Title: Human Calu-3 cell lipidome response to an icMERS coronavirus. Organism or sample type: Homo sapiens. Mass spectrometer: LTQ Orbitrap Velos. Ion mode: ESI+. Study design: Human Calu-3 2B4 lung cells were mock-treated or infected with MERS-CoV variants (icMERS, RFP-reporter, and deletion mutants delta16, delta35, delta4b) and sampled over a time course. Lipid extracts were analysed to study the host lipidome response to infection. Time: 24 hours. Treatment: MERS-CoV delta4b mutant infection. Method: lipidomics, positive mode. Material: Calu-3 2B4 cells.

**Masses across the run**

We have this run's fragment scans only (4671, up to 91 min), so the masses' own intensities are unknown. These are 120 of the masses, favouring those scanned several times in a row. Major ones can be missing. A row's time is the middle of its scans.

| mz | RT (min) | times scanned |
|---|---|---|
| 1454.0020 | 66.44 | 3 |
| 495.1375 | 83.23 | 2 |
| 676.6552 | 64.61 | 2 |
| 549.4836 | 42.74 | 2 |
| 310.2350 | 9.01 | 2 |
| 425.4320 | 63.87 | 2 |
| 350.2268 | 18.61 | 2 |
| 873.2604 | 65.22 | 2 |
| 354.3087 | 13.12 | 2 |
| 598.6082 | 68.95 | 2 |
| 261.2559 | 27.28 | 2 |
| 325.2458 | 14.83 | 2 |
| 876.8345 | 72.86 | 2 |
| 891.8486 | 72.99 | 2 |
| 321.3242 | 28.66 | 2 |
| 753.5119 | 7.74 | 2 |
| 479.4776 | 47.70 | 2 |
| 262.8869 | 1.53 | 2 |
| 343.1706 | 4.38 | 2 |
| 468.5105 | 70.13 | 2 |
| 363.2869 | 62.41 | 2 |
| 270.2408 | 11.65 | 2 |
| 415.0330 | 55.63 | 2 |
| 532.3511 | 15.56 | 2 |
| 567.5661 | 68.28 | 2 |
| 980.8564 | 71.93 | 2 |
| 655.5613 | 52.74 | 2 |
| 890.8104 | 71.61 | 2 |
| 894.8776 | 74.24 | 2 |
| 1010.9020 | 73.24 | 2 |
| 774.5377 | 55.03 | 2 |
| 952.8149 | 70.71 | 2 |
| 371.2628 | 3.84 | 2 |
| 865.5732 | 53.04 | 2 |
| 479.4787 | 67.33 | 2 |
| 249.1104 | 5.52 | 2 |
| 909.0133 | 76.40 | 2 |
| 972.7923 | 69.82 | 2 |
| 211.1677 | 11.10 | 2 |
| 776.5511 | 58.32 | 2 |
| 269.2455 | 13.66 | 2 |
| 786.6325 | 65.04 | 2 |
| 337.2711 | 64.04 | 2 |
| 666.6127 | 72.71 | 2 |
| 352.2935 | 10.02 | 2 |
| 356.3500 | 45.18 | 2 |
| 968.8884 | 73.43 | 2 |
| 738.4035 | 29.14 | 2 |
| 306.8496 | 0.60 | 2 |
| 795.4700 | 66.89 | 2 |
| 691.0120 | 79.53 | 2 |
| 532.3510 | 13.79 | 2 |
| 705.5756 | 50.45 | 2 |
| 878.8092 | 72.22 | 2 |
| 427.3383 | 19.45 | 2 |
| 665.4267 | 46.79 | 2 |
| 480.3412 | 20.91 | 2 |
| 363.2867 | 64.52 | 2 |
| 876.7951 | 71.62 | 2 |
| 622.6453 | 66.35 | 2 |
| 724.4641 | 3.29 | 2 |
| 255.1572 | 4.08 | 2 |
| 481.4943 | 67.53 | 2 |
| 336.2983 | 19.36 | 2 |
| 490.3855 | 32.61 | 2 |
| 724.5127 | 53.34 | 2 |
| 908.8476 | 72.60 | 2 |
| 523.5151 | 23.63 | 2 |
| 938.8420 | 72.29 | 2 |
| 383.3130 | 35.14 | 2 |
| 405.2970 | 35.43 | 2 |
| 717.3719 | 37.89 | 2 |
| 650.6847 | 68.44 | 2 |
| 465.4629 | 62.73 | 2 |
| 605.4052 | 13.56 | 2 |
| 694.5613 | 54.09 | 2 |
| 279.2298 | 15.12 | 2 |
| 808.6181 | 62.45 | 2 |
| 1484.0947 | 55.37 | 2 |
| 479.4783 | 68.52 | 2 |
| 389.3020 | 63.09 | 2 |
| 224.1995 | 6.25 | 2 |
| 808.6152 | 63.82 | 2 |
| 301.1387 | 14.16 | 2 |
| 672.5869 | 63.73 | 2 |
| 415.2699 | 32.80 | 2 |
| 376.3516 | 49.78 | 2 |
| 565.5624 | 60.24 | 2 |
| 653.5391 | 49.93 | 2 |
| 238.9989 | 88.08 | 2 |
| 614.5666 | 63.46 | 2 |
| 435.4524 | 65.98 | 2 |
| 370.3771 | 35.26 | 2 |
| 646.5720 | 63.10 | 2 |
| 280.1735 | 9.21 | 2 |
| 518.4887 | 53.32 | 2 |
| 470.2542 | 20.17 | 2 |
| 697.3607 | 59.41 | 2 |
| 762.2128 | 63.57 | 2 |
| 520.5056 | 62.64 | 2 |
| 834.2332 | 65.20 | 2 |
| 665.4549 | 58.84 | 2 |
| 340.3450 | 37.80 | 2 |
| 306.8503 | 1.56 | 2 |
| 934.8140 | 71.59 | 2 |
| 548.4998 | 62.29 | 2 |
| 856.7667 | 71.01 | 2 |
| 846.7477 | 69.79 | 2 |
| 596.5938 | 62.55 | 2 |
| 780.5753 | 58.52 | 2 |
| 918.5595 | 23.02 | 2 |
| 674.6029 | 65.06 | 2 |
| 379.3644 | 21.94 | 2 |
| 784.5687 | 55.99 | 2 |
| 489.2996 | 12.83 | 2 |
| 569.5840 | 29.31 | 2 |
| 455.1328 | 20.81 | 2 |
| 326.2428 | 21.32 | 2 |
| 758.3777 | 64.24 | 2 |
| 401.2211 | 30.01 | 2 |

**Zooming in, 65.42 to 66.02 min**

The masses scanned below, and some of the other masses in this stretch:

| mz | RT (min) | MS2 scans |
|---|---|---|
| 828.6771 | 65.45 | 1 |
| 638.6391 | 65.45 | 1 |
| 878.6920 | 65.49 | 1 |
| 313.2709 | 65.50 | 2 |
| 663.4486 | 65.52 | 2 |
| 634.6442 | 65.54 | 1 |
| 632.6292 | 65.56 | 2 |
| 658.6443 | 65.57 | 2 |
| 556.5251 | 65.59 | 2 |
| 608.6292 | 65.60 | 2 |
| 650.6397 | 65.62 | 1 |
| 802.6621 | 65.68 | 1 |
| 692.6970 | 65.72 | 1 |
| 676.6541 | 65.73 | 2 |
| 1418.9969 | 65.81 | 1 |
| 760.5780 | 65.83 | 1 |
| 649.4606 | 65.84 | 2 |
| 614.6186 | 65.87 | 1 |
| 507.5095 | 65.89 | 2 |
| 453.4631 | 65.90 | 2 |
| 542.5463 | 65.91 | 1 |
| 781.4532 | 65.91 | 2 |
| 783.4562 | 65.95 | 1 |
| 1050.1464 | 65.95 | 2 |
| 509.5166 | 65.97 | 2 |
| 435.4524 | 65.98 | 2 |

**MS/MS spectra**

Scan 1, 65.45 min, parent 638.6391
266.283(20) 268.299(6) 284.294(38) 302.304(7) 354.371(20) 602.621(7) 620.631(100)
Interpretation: Probably Cer 41:0;O2, C41H83NO3, as [M+H]+.
Peak formulas, by exact mass: 266.283 = C18H36N+ | 268.299 = C18H38N+ | 284.294 = C18H38NO+ | 302.304 = C18H40NO2+ | 354.371 = C23H48NO+ | 602.621 = C41H80NO+ (loss of 2 H2O) | 620.631 = C41H82NO2+ (loss of H2O)

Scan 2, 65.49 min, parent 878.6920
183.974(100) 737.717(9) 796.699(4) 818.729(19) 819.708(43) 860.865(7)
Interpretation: Tentative composition C52H97NO7P+. A better scan would help confirm this.

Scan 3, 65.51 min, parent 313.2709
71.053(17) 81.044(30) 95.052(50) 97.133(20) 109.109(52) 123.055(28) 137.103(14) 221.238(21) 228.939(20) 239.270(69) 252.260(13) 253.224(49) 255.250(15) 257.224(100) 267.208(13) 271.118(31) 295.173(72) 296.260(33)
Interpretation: Tentative composition C19H37O3+. Some main peaks are unassigned, so the spectrum may be mixed.

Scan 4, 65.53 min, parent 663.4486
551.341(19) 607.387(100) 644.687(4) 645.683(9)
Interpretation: Likely Tris(2,4-di-tert-butylphenyl)phosphate, CC(C)(C)c1ccc(OP(=O)(Oc2ccc(C(C)(C)C)cc2C(C)(C)C)Oc2ccc(C(C)(C)C)cc2C(C)(C)C)c(C(C)(C)C)c1 (C42H63O4P, [M+H]+). A better scan would help confirm this.
Possible structures for C42H63O4P [M+H]+ (probability): Tris(2,4-di-tert-butylphenyl)phosphate, CC(C)(C)c1ccc(OP(=O)(Oc2ccc(C(C)(C)C)cc2C(C)(C)C)Oc2ccc(C(C)(C)C)cc2C(C)(C)C)c(C(C)(C)C)c1: 74% | tris(3,5-ditert-butylphenyl) phosphate, CC(C)(C)c1cc(OP(=O)(Oc2cc(C(C)(C)C)cc(C(C)(C)C)c2)Oc2cc(C(C)(C)C)cc(C(C)(C)C)c2)cc(C(C)(C)C)c1: 4% | something else: 22%
Peak formulas, by exact mass: 607.387 = C38H56O4P+ (loss of C4H8)

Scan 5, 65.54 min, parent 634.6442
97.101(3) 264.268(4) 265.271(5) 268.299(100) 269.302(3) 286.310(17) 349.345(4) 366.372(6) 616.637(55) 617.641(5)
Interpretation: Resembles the [M+H-H2O]+ spectrum of Cer 42:2;O2 (m/z 630.6184); the precursor differs by +H4. 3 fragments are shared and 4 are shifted. Ion formula C42H84NO2+. Likely change: four more hydrogens. The link is tentative.
Peak formulas, by exact mass: 264.268 = C18H34N+ | 268.299 = C18H38N+ | 286.310 = C18H40NO+ | 616.637 = C42H82NO+ (loss of H2O)

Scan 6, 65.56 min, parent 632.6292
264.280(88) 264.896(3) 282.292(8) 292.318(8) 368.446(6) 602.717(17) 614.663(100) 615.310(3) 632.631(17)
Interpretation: The ion is C42H82NO2+. A better scan would help confirm this.

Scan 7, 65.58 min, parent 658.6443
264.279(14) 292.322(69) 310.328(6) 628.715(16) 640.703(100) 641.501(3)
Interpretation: The ion is C44H84NO2+. A better scan would help confirm this. Some main peaks are unassigned, so the spectrum may be mixed.

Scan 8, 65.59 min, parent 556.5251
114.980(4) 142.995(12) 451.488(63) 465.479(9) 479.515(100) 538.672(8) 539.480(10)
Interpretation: Tentative composition C34H70NO4+.

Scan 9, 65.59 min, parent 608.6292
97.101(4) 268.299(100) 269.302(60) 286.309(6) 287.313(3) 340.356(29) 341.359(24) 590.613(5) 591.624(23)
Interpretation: Likely formula C40H81NO2 ([M+H]+, ion C40H82NO2+).
Possible structures for C40H81NO2 [M+H]+ (probability): N-[(2S,3R)-3-hydroxyoctadecan-2-yl]docosanamide, CCCCCCCCCCCCCCCCCCCCCC(=O)NC(C)C(O)CCCCCCCCCCCCCCC: 22% | CCCCCCCCCCCCCCCCCCCCCC(=O)NC(CO)CCCCCCCCCCCCCCCC (in silico): 3% | something else: 75%
Peak formulas, by exact mass: 268.299 = C18H38N+ | 286.309 = C18H40NO+ | 340.356 = C22H46NO+

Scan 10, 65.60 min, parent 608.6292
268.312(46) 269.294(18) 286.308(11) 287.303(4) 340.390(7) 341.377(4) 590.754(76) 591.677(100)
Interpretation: The ion is C40H82NO2+. A better scan would help confirm this. Some main peaks are unassigned, so the spectrum may be mixed.

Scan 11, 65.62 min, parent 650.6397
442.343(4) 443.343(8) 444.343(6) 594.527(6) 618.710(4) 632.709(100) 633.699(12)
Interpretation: Tentative composition C42H84NO3+.

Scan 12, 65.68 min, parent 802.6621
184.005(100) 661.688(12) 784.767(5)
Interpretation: Tentative composition C46H93NO7P+. A better scan would help confirm this.

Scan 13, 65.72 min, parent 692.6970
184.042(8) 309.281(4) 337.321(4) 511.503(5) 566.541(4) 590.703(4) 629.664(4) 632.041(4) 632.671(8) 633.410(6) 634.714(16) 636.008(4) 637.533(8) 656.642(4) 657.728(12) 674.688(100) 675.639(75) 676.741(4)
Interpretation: Reads as inorganic or metal-containing ion.

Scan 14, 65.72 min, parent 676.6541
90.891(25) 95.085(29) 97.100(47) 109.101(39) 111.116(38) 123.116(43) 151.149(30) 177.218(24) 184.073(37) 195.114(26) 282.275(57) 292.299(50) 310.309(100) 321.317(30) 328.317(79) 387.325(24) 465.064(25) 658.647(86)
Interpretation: Precursor loses H2O to 658.647. Small ions: 123.116 C9H15+, 109.101 C8H13+, 95.085 C7H11+.

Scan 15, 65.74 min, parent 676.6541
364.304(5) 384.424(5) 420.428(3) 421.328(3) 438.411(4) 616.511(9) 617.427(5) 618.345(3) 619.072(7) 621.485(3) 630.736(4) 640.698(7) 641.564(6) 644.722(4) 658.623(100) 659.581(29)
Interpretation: The ion is C44H86NO3+. A better scan would help confirm this.
Peak formulas, by exact mass: 658.623 = C44H82O3+•

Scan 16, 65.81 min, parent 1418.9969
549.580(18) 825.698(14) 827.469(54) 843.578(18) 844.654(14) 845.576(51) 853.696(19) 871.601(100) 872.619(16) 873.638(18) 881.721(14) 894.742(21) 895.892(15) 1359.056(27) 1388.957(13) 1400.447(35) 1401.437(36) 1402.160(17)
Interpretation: Tentative composition C77H146NO17P2+. Some main peaks are unassigned, so the spectrum may be mixed.

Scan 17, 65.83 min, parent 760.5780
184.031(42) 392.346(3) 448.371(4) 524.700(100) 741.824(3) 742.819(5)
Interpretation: Tentative composition C42H83NO8P+. Some main peaks are unassigned, so the spectrum may be mixed.

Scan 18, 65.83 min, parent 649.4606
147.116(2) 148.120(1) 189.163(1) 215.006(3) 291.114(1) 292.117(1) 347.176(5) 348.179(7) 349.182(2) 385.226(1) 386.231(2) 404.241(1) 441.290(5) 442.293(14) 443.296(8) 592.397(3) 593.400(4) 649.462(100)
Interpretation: Tentative composition C42H64O3P+. What was isolated is the M+2 isotope of that ion.

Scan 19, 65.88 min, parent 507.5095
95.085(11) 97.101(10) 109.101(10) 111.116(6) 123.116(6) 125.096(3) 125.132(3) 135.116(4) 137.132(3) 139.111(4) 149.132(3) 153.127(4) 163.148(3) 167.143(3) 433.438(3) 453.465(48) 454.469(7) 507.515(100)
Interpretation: Tentative composition C34H67O2+.
Peak formulas, by exact mass: 95.085 = C7H11+ | 97.101 = C7H13+ | 109.101 = C8H13+ | 111.116 = C8H15+ | 123.116 = C9H15+ | 125.096 = C8H13O+ | 125.132 = C9H17+ | 135.116 = C10H15+ | 137.132 = C10H17+ | 139.111 = C9H15O+ | 149.132 = C11H17+ | 153.127 = C10H17O+ | 163.148 = C12H19+ | 167.143 = C11H19O+ | 433.438 = C30H57O+ (loss of C4H10O) | 453.465 = C30H61O2+ (loss of C4H6) | 507.515 = C34H67O2+ precursor

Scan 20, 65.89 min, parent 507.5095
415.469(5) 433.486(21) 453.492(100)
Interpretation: Tentative composition C34H67O2+. A better scan would help confirm this. Some main peaks are unassigned, so the spectrum may be mixed.

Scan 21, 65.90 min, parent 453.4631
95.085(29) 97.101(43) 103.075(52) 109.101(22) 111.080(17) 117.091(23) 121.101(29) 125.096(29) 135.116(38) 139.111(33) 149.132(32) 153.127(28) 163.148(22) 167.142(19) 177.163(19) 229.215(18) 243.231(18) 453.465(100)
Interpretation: Tentative composition C30H61O2+.
Peak formulas, by exact mass: 95.085 = C7H11+ | 97.101 = C7H13+ | 103.075 = C5H11O2+ | 109.101 = C8H13+ | 111.080 = C7H11O+ | 117.091 = C6H13O2+ | 121.101 = C9H13+ | 125.096 = C8H13O+ | 135.116 = C10H15+ | 139.111 = C9H15O+ | 149.132 = C11H17+ | 153.127 = C10H17O+ | 163.148 = C12H19+ | 167.142 = C11H19O+ | 177.163 = C13H21+ | 229.215 = C14H29O2+ | 243.231 = C15H31O2+ | 453.465 = C30H61O2+ precursor

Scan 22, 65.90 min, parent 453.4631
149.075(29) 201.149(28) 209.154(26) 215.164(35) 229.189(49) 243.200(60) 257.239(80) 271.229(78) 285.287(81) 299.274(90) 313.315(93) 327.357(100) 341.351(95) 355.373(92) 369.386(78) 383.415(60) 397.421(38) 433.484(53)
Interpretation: Tentative composition C30H61O2+. Some main peaks are unassigned, so the spectrum may be mixed.

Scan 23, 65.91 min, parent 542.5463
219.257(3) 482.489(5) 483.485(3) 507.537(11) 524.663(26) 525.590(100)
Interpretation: Tentative composition C34H72NO3+. A better scan would help confirm this. Some main peaks are unassigned, so the spectrum may be mixed.

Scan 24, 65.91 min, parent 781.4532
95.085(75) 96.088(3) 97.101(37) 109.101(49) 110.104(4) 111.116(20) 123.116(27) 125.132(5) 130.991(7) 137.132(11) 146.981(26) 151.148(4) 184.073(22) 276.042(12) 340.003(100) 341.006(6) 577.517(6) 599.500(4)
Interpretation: Small ions: 137.132 C10H17+, 125.132 C9H17+, 123.116 C9H15+, 111.116 C8H15+, 109.101 C8H13+, 97.101 C7H13+, 95.085 C7H11+.

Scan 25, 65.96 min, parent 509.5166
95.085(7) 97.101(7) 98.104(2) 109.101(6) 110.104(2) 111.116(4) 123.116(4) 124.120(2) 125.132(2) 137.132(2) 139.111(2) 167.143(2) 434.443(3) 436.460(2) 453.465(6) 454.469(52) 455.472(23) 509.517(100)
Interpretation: Small ions: 123.116 C9H15+, 111.116 C8H15+, 109.101 C8H13+, 97.101 C7H13+, 95.085 C7H11+.

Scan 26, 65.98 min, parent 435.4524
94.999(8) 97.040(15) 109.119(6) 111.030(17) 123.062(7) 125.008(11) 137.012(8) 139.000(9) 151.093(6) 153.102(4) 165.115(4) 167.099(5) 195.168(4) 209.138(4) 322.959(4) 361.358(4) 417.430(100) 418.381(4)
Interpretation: The ion is C30H59O+. A better scan would help confirm this. Some main peaks are unassigned, so the spectrum may be mixed.

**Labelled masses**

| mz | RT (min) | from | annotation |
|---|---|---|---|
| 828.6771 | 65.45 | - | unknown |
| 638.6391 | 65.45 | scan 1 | likely Cer 41:0;O2, C41H83NO3 [M+H]+ |
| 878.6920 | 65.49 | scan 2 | tentatively C52H97NO7P+ |
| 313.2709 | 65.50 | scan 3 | tentatively C19H37O3+ (the spectrum may be mixed) |
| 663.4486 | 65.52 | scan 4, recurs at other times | likely Tris(2,4-di-tert-butylphenyl)phosphate, C42H63O4P [M+H]+, usually a lab contaminant (perhaps background, or a peak's tail) |
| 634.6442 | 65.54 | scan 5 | C42H84NO2+ |
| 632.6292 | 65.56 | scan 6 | probably C42H82NO2+ |
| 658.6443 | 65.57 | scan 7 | probably C44H84NO2+ (the spectrum may be mixed) |
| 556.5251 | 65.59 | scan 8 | tentatively C34H70NO4+ |
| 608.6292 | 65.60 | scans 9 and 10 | probably C40H81NO2 [M+H]+ |
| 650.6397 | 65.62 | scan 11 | tentatively C42H84NO3+ |
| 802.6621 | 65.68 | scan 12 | tentatively C46H93NO7P+ |
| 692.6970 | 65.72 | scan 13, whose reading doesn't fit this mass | unknown |
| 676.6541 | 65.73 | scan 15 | probably C44H86NO3+ |
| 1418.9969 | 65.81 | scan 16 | tentatively C77H146NO17P2+ (the spectrum may be mixed) |
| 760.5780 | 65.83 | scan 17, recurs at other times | tentatively C42H83NO8P+ (the spectrum may be mixed) (perhaps background, or a peak's tail) |
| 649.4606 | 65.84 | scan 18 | perhaps an isotope peak of C42H64O3P+ |
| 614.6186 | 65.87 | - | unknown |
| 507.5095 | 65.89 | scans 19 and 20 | tentatively C34H67O2+ |
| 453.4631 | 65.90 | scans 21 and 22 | tentatively C30H61O2+ |
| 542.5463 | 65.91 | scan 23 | tentatively C34H72NO3+ (the spectrum may be mixed) |
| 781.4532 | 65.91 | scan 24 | unknown |
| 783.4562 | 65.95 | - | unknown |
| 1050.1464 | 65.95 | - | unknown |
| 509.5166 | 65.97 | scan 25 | unknown |
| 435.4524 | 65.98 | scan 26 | probably C30H59O+ (the spectrum may be mixed) |